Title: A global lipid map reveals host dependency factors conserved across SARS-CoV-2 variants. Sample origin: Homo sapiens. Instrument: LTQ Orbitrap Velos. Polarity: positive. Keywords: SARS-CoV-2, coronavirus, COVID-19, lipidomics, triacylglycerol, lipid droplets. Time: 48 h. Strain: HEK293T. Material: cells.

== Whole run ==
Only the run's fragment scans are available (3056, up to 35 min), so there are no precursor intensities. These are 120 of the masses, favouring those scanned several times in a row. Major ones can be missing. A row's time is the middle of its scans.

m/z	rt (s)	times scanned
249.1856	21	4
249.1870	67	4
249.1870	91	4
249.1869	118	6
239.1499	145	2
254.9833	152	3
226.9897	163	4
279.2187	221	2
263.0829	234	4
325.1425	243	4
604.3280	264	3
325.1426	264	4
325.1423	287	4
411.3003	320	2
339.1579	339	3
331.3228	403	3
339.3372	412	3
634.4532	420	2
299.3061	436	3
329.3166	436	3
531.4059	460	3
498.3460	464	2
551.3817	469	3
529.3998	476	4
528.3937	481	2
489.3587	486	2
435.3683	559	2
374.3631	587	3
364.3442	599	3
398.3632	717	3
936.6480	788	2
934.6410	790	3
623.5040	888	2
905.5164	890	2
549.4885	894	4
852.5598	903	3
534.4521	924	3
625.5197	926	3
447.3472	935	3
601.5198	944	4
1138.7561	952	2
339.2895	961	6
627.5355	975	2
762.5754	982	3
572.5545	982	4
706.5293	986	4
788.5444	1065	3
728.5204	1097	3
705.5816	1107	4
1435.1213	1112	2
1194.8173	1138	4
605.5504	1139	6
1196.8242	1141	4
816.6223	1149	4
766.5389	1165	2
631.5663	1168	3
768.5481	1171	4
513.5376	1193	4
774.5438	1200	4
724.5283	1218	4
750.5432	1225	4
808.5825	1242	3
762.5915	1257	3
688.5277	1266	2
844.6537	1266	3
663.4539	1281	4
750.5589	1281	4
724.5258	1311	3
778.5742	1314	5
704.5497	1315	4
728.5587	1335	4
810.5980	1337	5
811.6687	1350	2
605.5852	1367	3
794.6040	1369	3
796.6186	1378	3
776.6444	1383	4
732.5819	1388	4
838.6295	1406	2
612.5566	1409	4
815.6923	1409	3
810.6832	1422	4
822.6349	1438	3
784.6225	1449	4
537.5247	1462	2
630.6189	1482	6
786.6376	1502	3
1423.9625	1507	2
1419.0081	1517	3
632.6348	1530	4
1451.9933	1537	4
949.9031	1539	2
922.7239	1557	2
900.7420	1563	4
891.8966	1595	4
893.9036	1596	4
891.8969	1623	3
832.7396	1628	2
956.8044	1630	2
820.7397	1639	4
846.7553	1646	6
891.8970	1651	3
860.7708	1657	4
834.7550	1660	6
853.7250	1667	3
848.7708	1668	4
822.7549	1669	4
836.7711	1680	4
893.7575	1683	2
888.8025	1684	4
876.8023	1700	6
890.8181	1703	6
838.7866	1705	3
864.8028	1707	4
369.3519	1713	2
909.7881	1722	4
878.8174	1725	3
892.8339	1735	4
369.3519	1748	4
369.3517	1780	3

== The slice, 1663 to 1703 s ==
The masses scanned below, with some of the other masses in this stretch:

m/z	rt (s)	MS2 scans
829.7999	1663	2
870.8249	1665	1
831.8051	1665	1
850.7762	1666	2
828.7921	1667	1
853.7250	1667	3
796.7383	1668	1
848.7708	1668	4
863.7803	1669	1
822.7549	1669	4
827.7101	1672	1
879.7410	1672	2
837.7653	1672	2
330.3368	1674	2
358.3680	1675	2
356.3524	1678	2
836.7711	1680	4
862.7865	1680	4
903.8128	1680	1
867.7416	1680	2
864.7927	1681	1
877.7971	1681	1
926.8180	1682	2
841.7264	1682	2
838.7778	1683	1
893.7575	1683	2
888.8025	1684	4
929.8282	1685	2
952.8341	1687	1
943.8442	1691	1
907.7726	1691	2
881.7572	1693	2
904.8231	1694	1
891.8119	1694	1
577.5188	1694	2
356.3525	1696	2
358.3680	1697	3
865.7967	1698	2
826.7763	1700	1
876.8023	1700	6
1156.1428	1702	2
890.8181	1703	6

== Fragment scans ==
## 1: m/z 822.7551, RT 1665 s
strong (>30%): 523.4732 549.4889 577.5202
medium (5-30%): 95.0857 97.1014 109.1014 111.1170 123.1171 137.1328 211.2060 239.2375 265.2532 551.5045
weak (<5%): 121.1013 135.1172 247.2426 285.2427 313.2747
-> Lipid: TG 48:1 (C51H96O6, [M+NH4]+).
Annotated peaks: 95.0857: C7H11+ | 97.1014: C7H13+ | 109.1014: C8H13+ | 111.1170: C8H15+ | 123.1171: C9H15+ | 135.1172: C10H15+ | 137.1328: C10H17+ | 211.2060: C14H27O+ | 239.2375: C16H31O+ | 265.2532: C18H33O+ | 523.4732: C33H63O4+ | 549.4889: C35H65O4+ | 551.5045: C35H67O4+ | 577.5202: C37H69O4+

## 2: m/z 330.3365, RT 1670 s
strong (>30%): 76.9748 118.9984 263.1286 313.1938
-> The ion is C20H44NO2+. Much of the strong signal is not assigned to this ion.

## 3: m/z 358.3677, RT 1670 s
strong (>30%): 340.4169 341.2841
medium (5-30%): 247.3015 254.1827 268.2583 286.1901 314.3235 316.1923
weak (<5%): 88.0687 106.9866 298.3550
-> Ion formula probably C22H48NO2+.

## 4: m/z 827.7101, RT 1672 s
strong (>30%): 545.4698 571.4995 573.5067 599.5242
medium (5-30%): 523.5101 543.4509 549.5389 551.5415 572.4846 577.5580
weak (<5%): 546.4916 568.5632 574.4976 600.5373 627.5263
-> Appears at about the same time as scan 1, and the two masses fit one molecule, C51H96O6, as [M+NH4]+ there and [M+Na]+ here. So this ion is probably C51H96NaO6+.

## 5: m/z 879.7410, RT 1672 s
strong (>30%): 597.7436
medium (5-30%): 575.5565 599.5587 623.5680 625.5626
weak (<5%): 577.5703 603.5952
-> The ion is C55H100NaO6+. This scan alone may not settle the call.

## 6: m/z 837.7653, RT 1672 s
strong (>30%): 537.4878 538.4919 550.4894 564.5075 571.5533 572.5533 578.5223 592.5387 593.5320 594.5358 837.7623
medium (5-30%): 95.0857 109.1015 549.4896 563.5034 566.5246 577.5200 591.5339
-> Ion formula probably C51H101N2O6+. This ion alone may not settle the call.

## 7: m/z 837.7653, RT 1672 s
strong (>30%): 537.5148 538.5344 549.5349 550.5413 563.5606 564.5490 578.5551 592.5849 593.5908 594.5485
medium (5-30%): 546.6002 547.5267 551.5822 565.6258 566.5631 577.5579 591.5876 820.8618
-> Ion formula probably C51H101N2O6+. This ion alone may not settle the call.

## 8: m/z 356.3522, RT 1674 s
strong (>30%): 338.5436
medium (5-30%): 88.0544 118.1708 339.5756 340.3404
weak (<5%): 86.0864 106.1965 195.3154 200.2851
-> The ion is C22H46NO2+. Much of the strong signal is not assigned to this ion.

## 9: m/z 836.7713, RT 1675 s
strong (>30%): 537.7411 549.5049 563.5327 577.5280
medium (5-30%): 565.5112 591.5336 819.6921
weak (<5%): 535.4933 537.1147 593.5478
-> Ion formula probably C52H102NO6+.

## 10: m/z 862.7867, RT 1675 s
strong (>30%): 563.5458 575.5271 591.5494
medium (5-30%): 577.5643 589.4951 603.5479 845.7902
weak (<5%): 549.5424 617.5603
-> Ion formula probably C54H104NO6+.

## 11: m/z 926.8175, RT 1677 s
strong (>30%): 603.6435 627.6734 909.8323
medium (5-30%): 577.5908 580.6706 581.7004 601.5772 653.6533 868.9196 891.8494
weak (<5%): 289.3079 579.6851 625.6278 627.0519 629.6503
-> Ion formula probably C59H108NO6+. Much of the strong signal is not assigned to this ion.

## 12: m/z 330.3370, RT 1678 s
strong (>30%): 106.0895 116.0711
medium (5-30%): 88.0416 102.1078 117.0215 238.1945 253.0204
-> Ion C20H44NO2+, likely [M+NH4]+ of C20H40O2; structure open. Much of the strong signal is not assigned to this ion.

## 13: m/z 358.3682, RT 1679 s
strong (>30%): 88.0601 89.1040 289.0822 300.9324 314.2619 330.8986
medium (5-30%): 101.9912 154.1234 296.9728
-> Ion formula probably C22H48NO2+. Much of the strong signal is not assigned to this ion.

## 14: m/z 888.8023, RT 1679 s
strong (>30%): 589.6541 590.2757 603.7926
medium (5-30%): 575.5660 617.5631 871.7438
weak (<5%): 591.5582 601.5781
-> The ion is C56H106NO6+. This scan alone may not settle the call.

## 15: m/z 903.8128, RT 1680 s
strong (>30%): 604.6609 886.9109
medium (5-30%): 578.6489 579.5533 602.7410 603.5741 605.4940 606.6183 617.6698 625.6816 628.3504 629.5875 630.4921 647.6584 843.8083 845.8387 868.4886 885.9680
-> Ion formula probably C56H107N2O6+. This ion alone may not settle the call.

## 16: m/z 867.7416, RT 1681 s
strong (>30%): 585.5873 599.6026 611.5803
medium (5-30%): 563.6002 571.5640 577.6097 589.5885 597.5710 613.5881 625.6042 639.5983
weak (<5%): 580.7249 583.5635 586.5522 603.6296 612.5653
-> The ion is C54H100NaO6+. This scan alone may not settle the call.

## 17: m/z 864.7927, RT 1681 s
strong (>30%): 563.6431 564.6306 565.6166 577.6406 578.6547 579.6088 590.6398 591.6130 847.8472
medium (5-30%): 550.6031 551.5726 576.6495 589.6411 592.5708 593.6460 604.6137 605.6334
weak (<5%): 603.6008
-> Ion formula probably C54H104NO6+. What was isolated is the M+2 isotope of that ion.

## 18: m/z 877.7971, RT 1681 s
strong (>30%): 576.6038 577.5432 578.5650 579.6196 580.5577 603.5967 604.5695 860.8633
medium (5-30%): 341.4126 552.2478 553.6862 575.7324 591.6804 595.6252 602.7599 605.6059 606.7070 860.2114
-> Ion formula probably C54H105N2O6+. This ion alone may not settle the call.

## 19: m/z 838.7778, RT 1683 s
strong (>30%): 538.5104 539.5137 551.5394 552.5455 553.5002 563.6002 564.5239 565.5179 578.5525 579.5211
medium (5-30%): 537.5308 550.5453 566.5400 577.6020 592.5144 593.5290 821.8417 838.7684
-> The ion is C52H102NO6+. What was isolated is the M+2 isotope of that ion.

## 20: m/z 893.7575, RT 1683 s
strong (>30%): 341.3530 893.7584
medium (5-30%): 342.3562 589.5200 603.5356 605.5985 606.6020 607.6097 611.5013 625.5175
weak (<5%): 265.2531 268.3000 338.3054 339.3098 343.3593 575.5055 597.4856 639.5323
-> Ion formula probably C56H102NaO6+.

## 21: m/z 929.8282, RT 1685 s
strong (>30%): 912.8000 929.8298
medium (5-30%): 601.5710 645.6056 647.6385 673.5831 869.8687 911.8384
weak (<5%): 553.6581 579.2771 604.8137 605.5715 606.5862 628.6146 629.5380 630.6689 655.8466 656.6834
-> Ion formula probably C58H109N2O6+. This ion alone may not settle the call. (p = 0.86).
Annotated peaks: 606.5862: C42H74N2+• | 628.6146: C43H80O2+• | 645.6056: C42H79NO3+• | 647.6385: C46H81N+• | 912.8000: C58H106NO6+ loss of NH3 | 929.8298: precursor

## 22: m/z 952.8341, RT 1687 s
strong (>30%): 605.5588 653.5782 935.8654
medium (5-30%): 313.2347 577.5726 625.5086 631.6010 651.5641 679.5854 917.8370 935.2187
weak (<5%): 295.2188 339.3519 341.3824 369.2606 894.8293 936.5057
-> Ion formula probably C61H110NO6+.

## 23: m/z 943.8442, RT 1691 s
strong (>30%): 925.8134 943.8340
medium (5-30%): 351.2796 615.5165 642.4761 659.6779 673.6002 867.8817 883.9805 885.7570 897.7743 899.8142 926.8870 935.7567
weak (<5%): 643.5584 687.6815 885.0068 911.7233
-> Ion formula probably C59H111N2O6+. This ion alone may not settle the call.

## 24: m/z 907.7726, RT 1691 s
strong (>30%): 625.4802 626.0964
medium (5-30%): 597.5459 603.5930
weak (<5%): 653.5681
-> Ion formula probably C57H104NaO6+.

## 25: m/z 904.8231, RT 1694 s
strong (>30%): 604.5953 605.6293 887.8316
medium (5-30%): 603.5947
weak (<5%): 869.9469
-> Ion formula probably C57H108NO6+. What was isolated is the M+2 isotope of that ion.

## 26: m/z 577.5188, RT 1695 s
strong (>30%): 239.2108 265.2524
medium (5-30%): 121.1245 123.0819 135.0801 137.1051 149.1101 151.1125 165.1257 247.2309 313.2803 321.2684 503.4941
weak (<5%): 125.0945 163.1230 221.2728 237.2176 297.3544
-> Ion formula probably C37H69O4+. Much of the strong signal is not assigned to this ion.

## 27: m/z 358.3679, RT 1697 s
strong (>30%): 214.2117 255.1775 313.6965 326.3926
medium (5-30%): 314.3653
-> Ion formula probably C22H48NO2+. Much of the strong signal is not assigned to this ion.

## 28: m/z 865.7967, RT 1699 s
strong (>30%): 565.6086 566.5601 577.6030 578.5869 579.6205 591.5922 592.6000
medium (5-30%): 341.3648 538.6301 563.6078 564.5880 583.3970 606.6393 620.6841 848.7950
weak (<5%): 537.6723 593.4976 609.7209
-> Ion formula probably C53H105N2O6+. This scan alone may not settle the call.

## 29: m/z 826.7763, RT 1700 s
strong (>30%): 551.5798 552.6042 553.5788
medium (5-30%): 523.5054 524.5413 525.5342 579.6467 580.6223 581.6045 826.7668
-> Ion formula probably C51H102NO6+. What was isolated is the M+2 isotope of that ion.

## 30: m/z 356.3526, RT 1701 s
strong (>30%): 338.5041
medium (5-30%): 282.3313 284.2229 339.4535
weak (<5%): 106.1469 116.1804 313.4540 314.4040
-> The ion is C22H46NO2+. Much of the strong signal is not assigned to this ion.

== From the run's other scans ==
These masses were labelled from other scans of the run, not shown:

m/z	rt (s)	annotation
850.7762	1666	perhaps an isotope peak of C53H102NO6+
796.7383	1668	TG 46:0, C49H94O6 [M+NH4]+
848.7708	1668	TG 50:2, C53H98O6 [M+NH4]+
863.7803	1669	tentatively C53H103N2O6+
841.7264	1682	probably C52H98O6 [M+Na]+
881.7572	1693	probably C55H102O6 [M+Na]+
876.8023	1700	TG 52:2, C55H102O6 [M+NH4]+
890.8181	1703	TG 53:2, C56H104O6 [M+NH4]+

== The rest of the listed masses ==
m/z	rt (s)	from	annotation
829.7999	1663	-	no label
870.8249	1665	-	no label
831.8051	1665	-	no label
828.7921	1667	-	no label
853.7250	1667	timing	probably [M+Na]+ of the molecule that gives 848.7708 (TG 50:2)
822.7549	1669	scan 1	TG 48:1, C51H96O6 [M+NH4]+
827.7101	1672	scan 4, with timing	probably [M+Na]+ of the molecule that gives 822.7549 (TG 48:1)
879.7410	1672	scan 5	probably C55H100NaO6+
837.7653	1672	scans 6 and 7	tentatively C51H101N2O6+
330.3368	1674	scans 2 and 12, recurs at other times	probably C20H40O2 [M+NH4]+ (the spectrum may be mixed) (perhaps background, or a peak's tail)
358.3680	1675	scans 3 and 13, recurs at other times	tentatively C22H48NO2+ (perhaps background, or a peak's tail)
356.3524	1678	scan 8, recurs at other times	probably C22H46NO2+ (the spectrum may be mixed) (perhaps background, or a peak's tail)
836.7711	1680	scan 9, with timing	probably [M+NH4]+ of the molecule that gives 841.7264 (C52H98O6)
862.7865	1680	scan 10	tentatively C54H104NO6+
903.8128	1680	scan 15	tentatively C56H107N2O6+
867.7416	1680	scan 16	probably C54H100NaO6+
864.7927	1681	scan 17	perhaps an isotope peak of C54H104NO6+
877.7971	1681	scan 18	tentatively C54H105N2O6+
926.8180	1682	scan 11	tentatively C59H108NO6+ (the spectrum may be mixed)
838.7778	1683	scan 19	perhaps an isotope peak of C52H102NO6+
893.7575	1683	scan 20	tentatively C56H102NaO6+
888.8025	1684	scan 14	probably C56H106NO6+
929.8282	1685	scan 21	tentatively C58H109N2O6+
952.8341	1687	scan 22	tentatively C61H110NO6+
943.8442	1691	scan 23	tentatively C59H111N2O6+
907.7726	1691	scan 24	tentatively C57H104NaO6+
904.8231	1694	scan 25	perhaps an isotope peak of C57H108NO6+
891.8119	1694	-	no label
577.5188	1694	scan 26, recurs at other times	tentatively C37H69O4+ (the spectrum may be mixed) (perhaps background, or a peak's tail)
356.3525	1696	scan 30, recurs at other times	probably C22H46NO2+ (the spectrum may be mixed) (perhaps background, or a peak's tail)
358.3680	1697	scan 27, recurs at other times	tentatively C22H48NO2+ (the spectrum may be mixed) (perhaps background, or a peak's tail)
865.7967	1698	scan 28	tentatively C53H105N2O6+
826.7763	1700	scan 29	perhaps an isotope peak of C51H102NO6+
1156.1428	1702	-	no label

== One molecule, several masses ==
- At 1668 s, 2 masses probably come from one molecule, TG 50:2 (C53H98O6): 848.7708 [M+NH4]+ and 853.7250 [M+Na]+.
- At 1669 s, 2 masses probably come from one molecule, TG 48:1 (C51H96O6): 822.7549 [M+NH4]+ and 827.7101 [M+Na]+.
- At 1682 s, 2 masses probably come from one molecule, C52H98O6: 841.7264 [M+Na]+ and 836.7711 [M+NH4]+.